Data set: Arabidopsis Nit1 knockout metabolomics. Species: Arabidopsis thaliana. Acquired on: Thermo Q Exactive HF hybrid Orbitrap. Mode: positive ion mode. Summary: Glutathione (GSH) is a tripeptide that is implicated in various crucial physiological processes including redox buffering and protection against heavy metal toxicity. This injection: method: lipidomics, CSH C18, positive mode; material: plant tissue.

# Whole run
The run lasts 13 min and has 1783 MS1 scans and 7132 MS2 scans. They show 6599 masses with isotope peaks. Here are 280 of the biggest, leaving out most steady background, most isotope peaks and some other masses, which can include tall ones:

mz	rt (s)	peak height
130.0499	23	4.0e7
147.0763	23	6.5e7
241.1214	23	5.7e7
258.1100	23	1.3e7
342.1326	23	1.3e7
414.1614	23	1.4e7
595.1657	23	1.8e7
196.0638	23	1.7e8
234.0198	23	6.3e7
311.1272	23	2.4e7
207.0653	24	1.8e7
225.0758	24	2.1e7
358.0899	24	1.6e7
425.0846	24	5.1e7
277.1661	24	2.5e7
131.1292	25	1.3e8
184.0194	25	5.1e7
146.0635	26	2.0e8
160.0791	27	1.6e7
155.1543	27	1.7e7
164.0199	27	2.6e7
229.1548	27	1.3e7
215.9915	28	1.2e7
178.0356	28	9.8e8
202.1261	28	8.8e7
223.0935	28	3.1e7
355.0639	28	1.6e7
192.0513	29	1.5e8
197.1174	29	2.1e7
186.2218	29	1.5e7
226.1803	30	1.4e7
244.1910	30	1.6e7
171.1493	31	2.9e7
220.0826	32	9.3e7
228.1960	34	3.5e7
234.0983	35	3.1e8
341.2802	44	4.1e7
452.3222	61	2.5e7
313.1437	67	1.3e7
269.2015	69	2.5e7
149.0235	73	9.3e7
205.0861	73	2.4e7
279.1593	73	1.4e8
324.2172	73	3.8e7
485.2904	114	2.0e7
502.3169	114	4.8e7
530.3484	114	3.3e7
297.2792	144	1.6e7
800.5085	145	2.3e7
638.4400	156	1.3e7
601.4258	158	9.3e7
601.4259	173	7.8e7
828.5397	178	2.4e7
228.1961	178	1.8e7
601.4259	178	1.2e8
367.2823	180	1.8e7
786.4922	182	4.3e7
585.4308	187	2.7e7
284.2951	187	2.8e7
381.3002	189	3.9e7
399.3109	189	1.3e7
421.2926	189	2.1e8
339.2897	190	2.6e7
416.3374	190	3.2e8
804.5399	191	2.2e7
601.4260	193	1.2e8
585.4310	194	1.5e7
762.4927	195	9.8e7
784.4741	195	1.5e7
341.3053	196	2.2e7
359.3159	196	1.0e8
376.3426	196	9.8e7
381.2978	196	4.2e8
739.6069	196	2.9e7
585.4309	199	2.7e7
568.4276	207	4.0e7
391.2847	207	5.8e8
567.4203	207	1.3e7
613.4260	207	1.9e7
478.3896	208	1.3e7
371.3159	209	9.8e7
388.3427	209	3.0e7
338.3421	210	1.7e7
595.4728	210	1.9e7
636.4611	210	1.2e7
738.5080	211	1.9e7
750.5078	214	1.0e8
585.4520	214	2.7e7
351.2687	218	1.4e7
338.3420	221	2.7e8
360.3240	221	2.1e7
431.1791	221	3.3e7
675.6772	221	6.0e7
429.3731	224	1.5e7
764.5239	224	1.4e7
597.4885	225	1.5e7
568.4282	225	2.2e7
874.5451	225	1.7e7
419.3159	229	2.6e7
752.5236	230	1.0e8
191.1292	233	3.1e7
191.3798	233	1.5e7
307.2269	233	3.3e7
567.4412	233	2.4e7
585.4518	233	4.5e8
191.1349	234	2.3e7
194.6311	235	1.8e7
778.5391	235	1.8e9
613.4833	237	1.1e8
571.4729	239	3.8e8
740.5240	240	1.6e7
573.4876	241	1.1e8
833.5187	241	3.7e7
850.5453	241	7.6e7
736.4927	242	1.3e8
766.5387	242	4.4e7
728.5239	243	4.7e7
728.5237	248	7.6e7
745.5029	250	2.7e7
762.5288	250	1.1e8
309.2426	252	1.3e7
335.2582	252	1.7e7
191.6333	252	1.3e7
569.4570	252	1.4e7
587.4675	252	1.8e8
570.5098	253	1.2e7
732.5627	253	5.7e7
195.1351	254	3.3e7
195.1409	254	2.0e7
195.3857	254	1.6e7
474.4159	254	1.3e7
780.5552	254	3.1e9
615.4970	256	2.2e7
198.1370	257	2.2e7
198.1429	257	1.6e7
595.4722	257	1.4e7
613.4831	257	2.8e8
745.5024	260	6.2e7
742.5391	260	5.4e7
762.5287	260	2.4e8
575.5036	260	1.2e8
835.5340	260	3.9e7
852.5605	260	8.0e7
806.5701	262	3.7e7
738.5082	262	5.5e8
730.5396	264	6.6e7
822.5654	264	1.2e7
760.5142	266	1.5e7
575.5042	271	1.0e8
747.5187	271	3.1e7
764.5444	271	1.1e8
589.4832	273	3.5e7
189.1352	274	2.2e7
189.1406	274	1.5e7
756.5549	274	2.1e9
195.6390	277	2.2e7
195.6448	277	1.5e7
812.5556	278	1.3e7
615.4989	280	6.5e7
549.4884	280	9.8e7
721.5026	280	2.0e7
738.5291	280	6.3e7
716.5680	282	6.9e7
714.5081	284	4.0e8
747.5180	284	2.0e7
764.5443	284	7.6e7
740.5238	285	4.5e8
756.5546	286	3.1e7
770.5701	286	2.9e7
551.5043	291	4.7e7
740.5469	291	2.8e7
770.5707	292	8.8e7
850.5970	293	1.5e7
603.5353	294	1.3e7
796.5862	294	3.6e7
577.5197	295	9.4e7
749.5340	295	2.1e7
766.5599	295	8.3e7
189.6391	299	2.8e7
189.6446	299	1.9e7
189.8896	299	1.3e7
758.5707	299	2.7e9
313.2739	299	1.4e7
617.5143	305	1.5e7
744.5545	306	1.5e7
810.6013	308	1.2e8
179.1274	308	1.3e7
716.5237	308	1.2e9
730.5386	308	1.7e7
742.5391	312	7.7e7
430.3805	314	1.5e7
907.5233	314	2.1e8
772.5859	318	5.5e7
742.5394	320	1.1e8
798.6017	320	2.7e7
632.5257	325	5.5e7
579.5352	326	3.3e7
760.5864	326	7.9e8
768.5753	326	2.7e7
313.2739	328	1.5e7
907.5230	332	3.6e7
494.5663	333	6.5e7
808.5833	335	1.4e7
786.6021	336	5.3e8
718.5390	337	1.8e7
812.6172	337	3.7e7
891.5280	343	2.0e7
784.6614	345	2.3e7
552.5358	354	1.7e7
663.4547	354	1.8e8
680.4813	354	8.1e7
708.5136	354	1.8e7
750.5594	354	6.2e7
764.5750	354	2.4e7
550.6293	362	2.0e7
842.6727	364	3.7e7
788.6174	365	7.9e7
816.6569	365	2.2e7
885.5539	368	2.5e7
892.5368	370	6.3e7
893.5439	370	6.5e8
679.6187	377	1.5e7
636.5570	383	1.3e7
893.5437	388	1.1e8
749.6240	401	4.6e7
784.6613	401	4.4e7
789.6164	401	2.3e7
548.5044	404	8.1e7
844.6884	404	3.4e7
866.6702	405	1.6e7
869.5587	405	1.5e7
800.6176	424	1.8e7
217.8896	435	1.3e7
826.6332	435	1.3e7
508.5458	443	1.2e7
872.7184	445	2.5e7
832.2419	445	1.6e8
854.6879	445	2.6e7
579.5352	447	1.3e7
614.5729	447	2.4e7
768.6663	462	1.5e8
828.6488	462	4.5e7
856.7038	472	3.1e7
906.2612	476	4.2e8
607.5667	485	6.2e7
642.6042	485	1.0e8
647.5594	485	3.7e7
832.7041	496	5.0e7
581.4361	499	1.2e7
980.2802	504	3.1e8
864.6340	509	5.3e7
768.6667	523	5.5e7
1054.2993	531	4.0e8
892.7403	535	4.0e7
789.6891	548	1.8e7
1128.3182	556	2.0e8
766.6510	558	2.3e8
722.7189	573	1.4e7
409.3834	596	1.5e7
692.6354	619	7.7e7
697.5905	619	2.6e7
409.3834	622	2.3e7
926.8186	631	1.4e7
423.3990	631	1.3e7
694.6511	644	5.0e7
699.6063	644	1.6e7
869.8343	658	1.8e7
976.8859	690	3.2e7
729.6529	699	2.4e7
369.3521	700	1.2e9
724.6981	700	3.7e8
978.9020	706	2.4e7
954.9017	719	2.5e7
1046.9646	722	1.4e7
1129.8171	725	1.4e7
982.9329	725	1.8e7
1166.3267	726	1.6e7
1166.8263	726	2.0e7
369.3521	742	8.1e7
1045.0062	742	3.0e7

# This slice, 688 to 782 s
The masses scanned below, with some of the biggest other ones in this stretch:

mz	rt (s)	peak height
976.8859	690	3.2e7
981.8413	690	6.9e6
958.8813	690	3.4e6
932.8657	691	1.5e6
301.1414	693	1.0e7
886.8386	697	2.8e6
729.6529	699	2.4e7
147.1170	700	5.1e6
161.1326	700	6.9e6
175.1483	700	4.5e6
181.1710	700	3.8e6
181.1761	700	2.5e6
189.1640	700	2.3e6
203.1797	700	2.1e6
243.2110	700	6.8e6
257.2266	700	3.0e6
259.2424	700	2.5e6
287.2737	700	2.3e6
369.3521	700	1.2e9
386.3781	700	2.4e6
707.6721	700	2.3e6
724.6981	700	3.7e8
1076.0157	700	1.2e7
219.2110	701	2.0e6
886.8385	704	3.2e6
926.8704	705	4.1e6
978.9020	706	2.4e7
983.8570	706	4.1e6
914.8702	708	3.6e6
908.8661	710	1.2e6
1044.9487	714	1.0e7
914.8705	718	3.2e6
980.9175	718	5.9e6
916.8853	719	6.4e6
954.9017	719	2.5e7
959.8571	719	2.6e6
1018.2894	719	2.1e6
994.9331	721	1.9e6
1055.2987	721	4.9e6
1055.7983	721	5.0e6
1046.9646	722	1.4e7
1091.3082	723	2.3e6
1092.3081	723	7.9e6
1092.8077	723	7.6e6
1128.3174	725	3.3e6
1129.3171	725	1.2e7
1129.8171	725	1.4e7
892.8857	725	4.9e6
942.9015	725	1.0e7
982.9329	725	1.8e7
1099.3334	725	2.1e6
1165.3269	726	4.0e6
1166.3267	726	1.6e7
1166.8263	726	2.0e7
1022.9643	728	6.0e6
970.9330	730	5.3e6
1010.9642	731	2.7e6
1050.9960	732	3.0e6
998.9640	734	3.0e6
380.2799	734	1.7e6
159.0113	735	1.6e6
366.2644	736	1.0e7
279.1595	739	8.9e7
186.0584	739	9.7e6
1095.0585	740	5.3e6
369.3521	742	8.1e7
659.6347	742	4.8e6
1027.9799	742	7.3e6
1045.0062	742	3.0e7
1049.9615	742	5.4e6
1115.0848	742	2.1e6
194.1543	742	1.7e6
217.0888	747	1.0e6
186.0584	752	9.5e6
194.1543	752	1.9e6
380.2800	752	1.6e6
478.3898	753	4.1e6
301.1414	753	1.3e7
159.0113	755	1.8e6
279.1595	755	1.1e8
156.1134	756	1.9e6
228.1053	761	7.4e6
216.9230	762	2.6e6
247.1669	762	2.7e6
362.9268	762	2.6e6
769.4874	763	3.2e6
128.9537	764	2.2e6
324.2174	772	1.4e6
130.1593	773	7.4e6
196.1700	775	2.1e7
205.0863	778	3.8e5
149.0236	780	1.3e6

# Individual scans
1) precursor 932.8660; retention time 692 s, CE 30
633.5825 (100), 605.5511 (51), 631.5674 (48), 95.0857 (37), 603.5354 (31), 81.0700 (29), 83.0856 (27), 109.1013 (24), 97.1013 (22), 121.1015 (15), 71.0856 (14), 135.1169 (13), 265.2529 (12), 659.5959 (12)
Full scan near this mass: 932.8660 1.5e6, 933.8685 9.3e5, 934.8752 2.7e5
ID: [M+NH4]+ of TG 56:2, C59H110O6 (rule-based lipid annotation).
Fragment ions: m/z 633.5825 C41H77O4+; m/z 631.5674 C41H75O4+; m/z 605.5511 C39H73O4+; m/z 603.5354 C39H71O4+; m/z 265.2529 C18H33O+; m/z 135.1169 C10H15+; m/z 121.1015 C9H13+; m/z 109.1013 C8H13+; m/z 97.1013 C7H13+; m/z 95.0857 C7H11+; m/z 83.0856 C6H11+; m/z 81.0700 C6H9+; m/z 71.0856 C5H11+

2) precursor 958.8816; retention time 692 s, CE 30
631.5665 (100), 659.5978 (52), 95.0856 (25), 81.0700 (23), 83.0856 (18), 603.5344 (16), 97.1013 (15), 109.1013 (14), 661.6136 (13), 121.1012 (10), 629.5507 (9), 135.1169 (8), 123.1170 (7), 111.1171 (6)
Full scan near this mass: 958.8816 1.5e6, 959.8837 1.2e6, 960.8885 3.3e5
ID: Level 3: TG 58:3 | C61H112O6 | [M+NH4]+.
Fragment ions: m/z 661.6136 C43H81O4+; m/z 659.5978 C43H79O4+; m/z 631.5665 C41H75O4+; m/z 629.5507 C41H73O4+; m/z 603.5344 C39H71O4+; m/z 135.1169 C10H15+; m/z 123.1170 C9H15+; m/z 121.1012 C9H13+; m/z 111.1171 C8H15+; m/z 109.1013 C8H13+; m/z 97.1013 C7H13+; m/z 95.0856 C7H11+; m/z 83.0856 C6H11+; m/z 81.0700 C6H9+

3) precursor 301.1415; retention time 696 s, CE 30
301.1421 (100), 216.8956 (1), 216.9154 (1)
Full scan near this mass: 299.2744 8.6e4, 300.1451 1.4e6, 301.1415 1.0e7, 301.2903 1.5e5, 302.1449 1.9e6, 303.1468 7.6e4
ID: Ion formula C16H22NaO4+; adduct and structure open. A better scan would help confirm this.

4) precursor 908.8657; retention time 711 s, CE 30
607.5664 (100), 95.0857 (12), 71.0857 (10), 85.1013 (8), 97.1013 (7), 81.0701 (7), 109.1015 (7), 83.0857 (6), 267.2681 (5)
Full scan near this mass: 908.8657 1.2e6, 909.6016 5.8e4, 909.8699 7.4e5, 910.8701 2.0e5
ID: Level 3: TG 54:0 | C57H110O6 | [M+NH4]+.
Fragment ions: m/z 607.5664 C39H75O4+; m/z 267.2681 C18H35O+; m/z 109.1015 C8H13+; m/z 97.1013 C7H13+; m/z 95.0857 C7H11+; m/z 85.1013 C6H13+; m/z 83.0857 C6H11+; m/z 81.0701 C6H9+; m/z 71.0857 C5H11+

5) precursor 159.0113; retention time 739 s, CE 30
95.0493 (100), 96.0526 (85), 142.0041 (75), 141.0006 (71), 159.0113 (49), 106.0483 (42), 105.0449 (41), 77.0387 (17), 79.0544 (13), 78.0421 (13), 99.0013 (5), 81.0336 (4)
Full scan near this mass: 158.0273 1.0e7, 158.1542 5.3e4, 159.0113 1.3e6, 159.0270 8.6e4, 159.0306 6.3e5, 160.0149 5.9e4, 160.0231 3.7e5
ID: Benzenesulfonic acid, O=S(=O)(O)c1ccccc1; C6H6O3S, [M+H]+. No standard was run. Much of the strong signal is not assigned to this ion.

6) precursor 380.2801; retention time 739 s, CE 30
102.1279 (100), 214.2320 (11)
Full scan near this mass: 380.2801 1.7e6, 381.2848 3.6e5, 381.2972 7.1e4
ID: Ion formula C22H38NO4+; adduct and structure open. A better scan would help confirm this. Confidence 0.92.
Fragment ions: m/z 102.1279 C6H16N+

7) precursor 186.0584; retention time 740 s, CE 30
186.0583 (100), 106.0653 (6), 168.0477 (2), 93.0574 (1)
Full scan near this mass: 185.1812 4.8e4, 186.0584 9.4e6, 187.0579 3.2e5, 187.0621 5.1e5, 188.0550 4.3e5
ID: Best ion formula, uncertain: C8H12NO2S+. The call may need more than this one scan. Confidence 0.82.
Fragment ions: m/z 186.0583 C8H12NO2S+ (precursor); m/z 168.0477 C8H10NOS+ loss of H2O; m/z 106.0653 C7H8N+ loss of CH4O2S; m/z 93.0574 C6H7N+•

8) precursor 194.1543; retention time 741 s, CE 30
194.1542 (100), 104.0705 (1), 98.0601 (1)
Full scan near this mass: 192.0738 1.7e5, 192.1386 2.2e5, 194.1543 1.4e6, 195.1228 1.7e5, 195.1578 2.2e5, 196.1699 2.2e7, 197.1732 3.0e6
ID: Best ion formula, uncertain: C12H20NO+.

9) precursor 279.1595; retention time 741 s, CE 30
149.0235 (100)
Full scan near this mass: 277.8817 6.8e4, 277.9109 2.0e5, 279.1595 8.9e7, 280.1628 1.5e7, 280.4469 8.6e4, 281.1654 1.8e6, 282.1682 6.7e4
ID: [M+H]+ of C16H22O4; a weak lead is Dibutyl phthalate, CCCCOC(=O)c1ccccc1C(=O)OCCCC or something close to it. Confidence 0.53. Class: Benzene and substituted derivatives.
Fragment ions: m/z 149.0235 C8H5O3+ loss of C8H18O
Ranked candidates for C16H22O4 [M+H]+: Dibutyl phthalate, CCCCOC(=O)c1ccccc1C(=O)OCCCC: 47%; Diisobutyl phthalate, CC(C)COC(=O)c1ccccc1C(=O)OCC(C)C: 5%; Octyl hydrogen phthalate, CCCCCCCCOC(=O)c1ccccc1C(=O)O: 4%; other: 44%

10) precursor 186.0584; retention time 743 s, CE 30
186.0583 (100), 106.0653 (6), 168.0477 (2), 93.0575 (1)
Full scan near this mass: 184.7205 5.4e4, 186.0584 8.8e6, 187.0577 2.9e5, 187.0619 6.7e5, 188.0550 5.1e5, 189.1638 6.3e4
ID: Best ion formula, uncertain: C8H12NO2S+. The call may need more than this one scan. Confidence 0.82.
Fragment ions: m/z 186.0583 C8H12NO2S+ (precursor); m/z 168.0477 C8H10NOS+ loss of H2O; m/z 106.0653 C7H8N+ loss of CH4O2S; m/z 93.0575 C6H7N+•

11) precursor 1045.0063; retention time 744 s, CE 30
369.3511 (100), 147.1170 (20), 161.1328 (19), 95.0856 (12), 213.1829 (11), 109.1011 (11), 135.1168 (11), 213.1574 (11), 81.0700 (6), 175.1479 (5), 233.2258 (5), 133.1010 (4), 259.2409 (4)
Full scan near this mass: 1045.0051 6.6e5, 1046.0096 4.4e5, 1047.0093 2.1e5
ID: By mass alone: 161.1328 C12H17+, 147.1170 C11H15+, 135.1168 C10H15+, 109.1011 C8H13+, 95.0856 C7H11+, 81.0700 C6H9+.

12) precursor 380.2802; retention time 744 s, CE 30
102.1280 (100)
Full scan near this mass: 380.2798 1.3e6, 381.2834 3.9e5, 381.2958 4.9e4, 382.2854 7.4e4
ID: Best ion formula, uncertain: C22H38NO4+. Confidence 0.78.
Fragment ions: m/z 102.1280 C6H16N+

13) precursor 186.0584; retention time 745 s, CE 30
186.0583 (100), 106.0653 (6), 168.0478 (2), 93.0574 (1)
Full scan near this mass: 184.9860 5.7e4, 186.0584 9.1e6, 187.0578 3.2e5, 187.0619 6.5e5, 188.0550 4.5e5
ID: Best ion formula, uncertain: C8H12NO2S+. The call may need more than this one scan. Confidence 0.82.
Fragment ions: m/z 186.0583 C8H12NO2S+ (precursor); m/z 168.0478 C8H10NOS+ loss of H2O; m/z 106.0653 C7H8N+ loss of CH4O2S; m/z 93.0574 C6H7N+•

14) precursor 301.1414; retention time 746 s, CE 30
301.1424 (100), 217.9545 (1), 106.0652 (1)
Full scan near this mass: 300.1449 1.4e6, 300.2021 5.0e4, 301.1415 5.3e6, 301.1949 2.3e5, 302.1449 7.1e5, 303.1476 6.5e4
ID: Ion formula C16H22NaO4+; adduct and structure open. Another ion of the same compound would help confirm this.

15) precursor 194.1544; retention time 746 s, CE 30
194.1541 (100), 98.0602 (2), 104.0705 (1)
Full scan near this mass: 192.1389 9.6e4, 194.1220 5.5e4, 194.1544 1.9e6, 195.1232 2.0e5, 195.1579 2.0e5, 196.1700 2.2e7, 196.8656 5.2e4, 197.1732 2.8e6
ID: Best ion formula, uncertain: C12H20NO+. Confidence 0.78.
Fragment ions: m/z 194.1541 C12H20NO+ (precursor); m/z 98.0602 C5H8NO+ loss of C7H12

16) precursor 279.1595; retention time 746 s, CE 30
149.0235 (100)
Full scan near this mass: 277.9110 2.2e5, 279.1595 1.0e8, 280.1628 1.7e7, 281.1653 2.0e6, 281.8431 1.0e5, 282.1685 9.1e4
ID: [M+H]+ of C16H22O4; a weak lead is Dibutyl phthalate, CCCCOC(=O)c1ccccc1C(=O)OCCCC or something close to it. Confidence 0.61.
Fragment ions: m/z 149.0235 C8H5O3+ loss of C8H18O
Ranked candidates for C16H22O4 [M+H]+: Dibutyl phthalate, CCCCOC(=O)c1ccccc1C(=O)OCCCC: 47%; Diisobutyl phthalate, CC(C)COC(=O)c1ccccc1C(=O)OCC(C)C: 6%; Octyl hydrogen phthalate, CCCCCCCCOC(=O)c1ccccc1C(=O)O: 5%; other: 42%

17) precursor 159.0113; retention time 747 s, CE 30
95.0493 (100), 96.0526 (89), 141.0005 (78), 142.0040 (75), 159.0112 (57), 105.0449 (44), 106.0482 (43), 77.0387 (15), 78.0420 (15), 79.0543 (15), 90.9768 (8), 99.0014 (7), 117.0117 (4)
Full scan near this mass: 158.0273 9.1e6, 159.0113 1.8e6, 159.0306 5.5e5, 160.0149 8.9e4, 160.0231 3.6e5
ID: Benzenesulfonic acid, O=S(=O)(O)c1ccccc1; C6H6O3S, [M+H]+. No standard was run. Much of the strong signal is not assigned to this ion.

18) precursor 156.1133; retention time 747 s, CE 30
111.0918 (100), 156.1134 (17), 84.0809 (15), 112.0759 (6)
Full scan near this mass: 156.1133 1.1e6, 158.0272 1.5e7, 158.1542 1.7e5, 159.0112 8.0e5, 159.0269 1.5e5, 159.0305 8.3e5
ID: Likely formula C7H13N3O ([M+H]+, ion C7H14N3O+). Confidence 0.71.
Fragment ions: m/z 156.1134 C7H14N3O+ (precursor); m/z 112.0759 C6H10NO+ loss of CH4N2; m/z 111.0918 C6H11N2+ loss of CH3NO; m/z 84.0809 C5H10N+ loss of C2H4N2O

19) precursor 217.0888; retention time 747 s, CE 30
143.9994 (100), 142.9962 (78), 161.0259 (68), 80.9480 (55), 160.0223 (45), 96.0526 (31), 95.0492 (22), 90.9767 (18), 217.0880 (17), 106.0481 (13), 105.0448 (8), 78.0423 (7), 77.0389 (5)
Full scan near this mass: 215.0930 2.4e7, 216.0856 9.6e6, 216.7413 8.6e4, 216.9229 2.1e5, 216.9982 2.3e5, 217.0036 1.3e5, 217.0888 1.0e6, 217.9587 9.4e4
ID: Mass differences fit C4H8 to 161.0259. By mass alone: 95.0492 C6H7O+.

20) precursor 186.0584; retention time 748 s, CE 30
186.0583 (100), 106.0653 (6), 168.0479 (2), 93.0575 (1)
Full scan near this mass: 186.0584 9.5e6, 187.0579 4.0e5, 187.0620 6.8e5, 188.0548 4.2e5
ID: Best ion formula, uncertain: C8H12NO2S+. The call may need more than this one scan. Confidence 0.82.
Fragment ions: m/z 186.0583 C8H12NO2S+ (precursor); m/z 168.0479 C8H10NOS+ loss of H2O; m/z 106.0653 C7H8N+ loss of CH4O2S; m/z 93.0575 C6H7N+•

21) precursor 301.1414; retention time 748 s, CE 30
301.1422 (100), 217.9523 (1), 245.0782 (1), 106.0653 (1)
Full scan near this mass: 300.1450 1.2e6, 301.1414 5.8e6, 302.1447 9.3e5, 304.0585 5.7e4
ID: Best ion formula, uncertain: C16H22NaO4+. A better scan would help confirm this.

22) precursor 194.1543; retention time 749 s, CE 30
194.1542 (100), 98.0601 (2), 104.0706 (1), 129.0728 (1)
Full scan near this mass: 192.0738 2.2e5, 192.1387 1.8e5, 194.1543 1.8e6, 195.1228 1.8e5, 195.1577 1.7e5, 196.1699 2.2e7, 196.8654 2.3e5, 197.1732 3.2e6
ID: Ion formula C12H20NO+; adduct and structure open. A better scan would help confirm this.

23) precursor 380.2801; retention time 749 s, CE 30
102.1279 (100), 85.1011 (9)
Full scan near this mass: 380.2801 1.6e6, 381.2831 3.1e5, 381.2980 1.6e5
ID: Best ion formula, uncertain: C22H38NO4+. Confidence 0.74.
Fragment ions: m/z 102.1279 C6H16N+; m/z 85.1011 C6H13+

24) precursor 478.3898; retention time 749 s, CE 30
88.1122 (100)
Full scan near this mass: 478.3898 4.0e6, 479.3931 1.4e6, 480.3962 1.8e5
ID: Best ion formula, uncertain: C29H52NO4+. A better scan would help confirm this. Confidence 0.90.
Fragment ions: m/z 88.1122 C5H14N+

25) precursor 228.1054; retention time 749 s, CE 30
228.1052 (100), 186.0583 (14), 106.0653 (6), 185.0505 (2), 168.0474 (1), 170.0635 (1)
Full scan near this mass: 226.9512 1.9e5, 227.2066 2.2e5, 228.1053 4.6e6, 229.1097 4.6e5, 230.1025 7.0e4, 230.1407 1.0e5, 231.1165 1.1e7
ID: Mass differences fit C3H6 to 186.0583. Candidate ion formulas, none certain: C11H18NO2S+, score 0.82. If right, neutral C11H17NO2S, [M+H]+. Assuming C11H18NO2S+: assigned product ions: 186.0583 C8H12NO2S+, 170.0635 C8H12NOS+, 168.0474 C8H10NOS+, 106.0653 C7H8N+.

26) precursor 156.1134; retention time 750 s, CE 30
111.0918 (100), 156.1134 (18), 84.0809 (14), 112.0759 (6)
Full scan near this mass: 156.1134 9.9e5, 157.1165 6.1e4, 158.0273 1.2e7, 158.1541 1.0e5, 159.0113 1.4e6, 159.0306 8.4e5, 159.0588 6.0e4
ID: Likely formula C7H13N3O ([M+H]+, ion C7H14N3O+). Confidence 0.71. Class: Carboxylic acids and derivatives.
Fragment ions: m/z 156.1134 C7H14N3O+ (precursor); m/z 112.0759 C6H10NO+ loss of CH4N2; m/z 111.0918 C6H11N2+ loss of CH3NO; m/z 84.0809 C5H10N+ loss of C2H4N2O

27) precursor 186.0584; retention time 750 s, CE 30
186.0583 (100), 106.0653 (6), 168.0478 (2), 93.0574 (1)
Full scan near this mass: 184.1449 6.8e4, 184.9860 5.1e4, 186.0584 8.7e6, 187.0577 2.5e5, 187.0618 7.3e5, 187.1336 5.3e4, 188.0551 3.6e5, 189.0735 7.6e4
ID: Best ion formula, uncertain: C8H12NO2S+. The call may need more than this one scan. Confidence 0.80.
Fragment ions: m/z 186.0583 C8H12NO2S+ (precursor); m/z 168.0478 C8H10NOS+ loss of H2O; m/z 106.0653 C7H8N+ loss of CH4O2S; m/z 93.0574 C6H7N+•

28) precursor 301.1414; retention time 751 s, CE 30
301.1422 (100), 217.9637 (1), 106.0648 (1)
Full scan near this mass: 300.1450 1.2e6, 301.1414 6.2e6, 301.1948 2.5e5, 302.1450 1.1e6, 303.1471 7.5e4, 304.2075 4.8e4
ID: Best ion formula, uncertain: C16H22NaO4+. A better scan would help confirm this.

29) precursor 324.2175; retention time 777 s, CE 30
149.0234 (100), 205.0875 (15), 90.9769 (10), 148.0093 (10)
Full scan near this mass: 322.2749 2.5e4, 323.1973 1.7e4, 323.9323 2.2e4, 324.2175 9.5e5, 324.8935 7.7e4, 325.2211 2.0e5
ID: Ion formula C18H30NO4+; adduct and structure open. Confidence 0.92. Class: Benzene and substituted derivatives.
Fragment ions: m/z 149.0234 C8H5O3+
Ranked candidates for C18H26O4 [M+NH4]+: Dipentyl phthalate, CCCCCOC(=O)c1ccccc1C(=O)OCCCCC: 10%; other: 90%

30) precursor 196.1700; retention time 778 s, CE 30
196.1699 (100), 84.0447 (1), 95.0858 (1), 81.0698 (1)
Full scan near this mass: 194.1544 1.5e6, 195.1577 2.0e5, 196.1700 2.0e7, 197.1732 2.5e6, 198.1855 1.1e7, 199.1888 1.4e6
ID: Ion formula C12H22NO+; adduct and structure open. Confidence 1.00.
Fragment ions: m/z 196.1699 C12H22NO+ (precursor); m/z 95.0858 C7H11+ loss of C5H11NO; m/z 84.0447 C4H6NO+ loss of C8H16; m/z 81.0698 C6H9+ loss of C6H13NO

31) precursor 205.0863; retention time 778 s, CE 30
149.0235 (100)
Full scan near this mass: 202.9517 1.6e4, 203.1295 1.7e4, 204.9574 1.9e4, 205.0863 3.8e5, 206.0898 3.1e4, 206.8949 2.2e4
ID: Ion formula C12H13O3+; adduct and structure open. Confidence 0.92.
Fragment ions: m/z 149.0235 C8H5O3+ loss of C4H8
Ranked candidates for C12H14O4 [M+H-H2O]+: Diethyl phthalate, CCOC(=O)c1ccccc1C(=O)OCC: 27%; other: 73%

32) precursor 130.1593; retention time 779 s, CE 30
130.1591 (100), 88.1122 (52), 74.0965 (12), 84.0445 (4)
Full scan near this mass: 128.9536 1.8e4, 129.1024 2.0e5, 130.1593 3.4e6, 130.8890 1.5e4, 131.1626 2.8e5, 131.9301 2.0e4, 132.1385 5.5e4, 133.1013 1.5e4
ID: Ion formula C8H20N+; adduct and structure open. Confidence 1.00.
Fragment ions: m/z 130.1591 C8H20N+ (precursor); m/z 88.1122 C5H14N+ loss of C3H6; m/z 74.0965 C4H12N+ loss of C4H8

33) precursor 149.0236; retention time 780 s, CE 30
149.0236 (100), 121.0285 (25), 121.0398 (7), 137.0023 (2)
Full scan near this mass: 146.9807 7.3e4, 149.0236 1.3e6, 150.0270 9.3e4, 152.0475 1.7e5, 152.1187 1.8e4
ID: Ion formula C8H5O3+; adduct and structure open. Confidence 0.98.
Fragment ions: m/z 149.0236 C8H5O3+ (precursor); m/z 121.0285 C7H5O2+ loss of CO

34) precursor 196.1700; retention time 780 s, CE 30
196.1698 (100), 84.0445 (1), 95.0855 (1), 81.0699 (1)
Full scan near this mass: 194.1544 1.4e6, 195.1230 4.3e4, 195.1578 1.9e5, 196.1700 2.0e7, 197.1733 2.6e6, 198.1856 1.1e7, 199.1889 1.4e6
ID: Ion formula C12H22NO+; adduct and structure open. Confidence 1.00.
Fragment ions: m/z 196.1698 C12H22NO+ (precursor); m/z 95.0855 C7H11+ loss of C5H11NO; m/z 84.0445 C4H6NO+ loss of C8H16; m/z 81.0699 C6H9+ loss of C6H13NO

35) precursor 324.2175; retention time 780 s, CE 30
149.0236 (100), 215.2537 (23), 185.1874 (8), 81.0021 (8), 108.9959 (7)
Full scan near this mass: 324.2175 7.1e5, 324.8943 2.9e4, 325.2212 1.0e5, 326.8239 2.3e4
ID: Ion formula C18H30NO4+; adduct and structure open. Confidence 0.92.
Fragment ions: m/z 149.0236 C8H5O3+
Ranked candidates for C18H26O4 [M+NH4]+: Dipentyl phthalate, CCCCCOC(=O)c1ccccc1C(=O)OCCCCC: 10%; other: 90%

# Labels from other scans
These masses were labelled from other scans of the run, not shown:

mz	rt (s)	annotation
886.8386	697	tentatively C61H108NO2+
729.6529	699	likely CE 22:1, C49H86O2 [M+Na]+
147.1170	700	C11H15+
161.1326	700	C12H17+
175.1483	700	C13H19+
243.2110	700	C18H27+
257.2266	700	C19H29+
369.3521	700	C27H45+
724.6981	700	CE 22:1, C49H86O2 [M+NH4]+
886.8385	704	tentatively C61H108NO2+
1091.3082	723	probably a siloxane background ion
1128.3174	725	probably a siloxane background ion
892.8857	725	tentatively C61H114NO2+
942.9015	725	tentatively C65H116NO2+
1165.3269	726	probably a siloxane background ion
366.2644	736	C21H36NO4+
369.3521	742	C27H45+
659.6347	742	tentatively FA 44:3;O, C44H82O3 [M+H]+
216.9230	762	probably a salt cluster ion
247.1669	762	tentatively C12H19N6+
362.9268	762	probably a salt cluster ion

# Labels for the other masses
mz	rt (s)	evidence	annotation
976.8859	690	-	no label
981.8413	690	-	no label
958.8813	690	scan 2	TG 58:3, C61H112O6 [M+NH4]+
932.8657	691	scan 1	TG 56:2, C59H110O6 [M+NH4]+
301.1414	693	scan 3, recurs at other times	probably C16H22NaO4+ (perhaps background, or a peak's tail)
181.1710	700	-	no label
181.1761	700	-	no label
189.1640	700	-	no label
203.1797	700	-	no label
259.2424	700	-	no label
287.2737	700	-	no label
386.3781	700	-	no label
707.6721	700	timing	probably [M+H]+ of the molecule that gives 724.6981 (CE 22:1)
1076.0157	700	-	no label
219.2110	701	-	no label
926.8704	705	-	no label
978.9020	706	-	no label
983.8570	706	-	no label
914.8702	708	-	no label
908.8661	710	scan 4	TG 54:0, C57H110O6 [M+NH4]+
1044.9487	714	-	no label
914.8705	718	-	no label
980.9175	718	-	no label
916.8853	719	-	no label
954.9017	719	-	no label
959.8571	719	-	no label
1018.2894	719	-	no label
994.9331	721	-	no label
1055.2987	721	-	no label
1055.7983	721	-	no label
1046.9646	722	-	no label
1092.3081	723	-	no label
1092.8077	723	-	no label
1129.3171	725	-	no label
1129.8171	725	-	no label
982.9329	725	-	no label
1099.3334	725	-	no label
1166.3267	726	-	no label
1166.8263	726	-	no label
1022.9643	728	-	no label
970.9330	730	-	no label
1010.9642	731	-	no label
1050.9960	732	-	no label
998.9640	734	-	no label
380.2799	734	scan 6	probably C22H38NO4+
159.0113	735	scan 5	likely Benzenesulfonic acid, C6H6O3S [M+H]+ (the spectrum may be mixed), usually a lab contaminant
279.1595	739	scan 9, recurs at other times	tentatively Dibutyl phthalate or an isomer, C16H22O4 [M+H]+, usually a lab contaminant (perhaps background, or a peak's tail)
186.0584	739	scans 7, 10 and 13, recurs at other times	tentatively C8H12NO2S+ (perhaps background, or a peak's tail)
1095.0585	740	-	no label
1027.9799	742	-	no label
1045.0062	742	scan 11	no label
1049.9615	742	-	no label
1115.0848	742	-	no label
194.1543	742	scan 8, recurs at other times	tentatively C12H20NO+ (perhaps background, or a peak's tail)
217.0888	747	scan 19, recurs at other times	no label (perhaps background, or a peak's tail)
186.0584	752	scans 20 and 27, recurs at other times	tentatively C8H12NO2S+ (perhaps background, or a peak's tail)
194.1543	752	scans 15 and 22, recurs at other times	tentatively C12H20NO+ (perhaps background, or a peak's tail)
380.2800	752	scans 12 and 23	tentatively C22H38NO4+
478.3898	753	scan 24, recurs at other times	tentatively C29H52NO4+ (perhaps background, or a peak's tail)
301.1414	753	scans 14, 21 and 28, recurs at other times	probably C16H22NaO4+ (perhaps background, or a peak's tail)
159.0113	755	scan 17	likely Benzenesulfonic acid, C6H6O3S [M+H]+ (the spectrum may be mixed), usually a lab contaminant
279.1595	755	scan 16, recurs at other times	tentatively Dibutyl phthalate or an isomer, C16H22O4 [M+H]+, usually a lab contaminant (perhaps background, or a peak's tail)
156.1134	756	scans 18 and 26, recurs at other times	probably C7H13N3O [M+H]+ (perhaps background, or a peak's tail)
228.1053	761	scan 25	no label
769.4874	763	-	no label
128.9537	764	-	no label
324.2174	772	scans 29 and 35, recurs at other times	C18H30NO4+ (perhaps background, or a peak's tail)
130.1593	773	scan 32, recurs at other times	C8H20N+ (perhaps background, or a peak's tail)
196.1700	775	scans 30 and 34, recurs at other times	C12H22NO+ (perhaps background, or a peak's tail)
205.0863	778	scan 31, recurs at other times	C12H13O3+ (perhaps background, or a peak's tail)
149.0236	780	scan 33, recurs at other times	C8H5O3+ (perhaps background, or a peak's tail)

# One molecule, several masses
- At 700 s, 2 masses probably come from one molecule, CE 22:1 (C49H86O2): 724.6981 [M+NH4]+ and 707.6721 [M+H]+.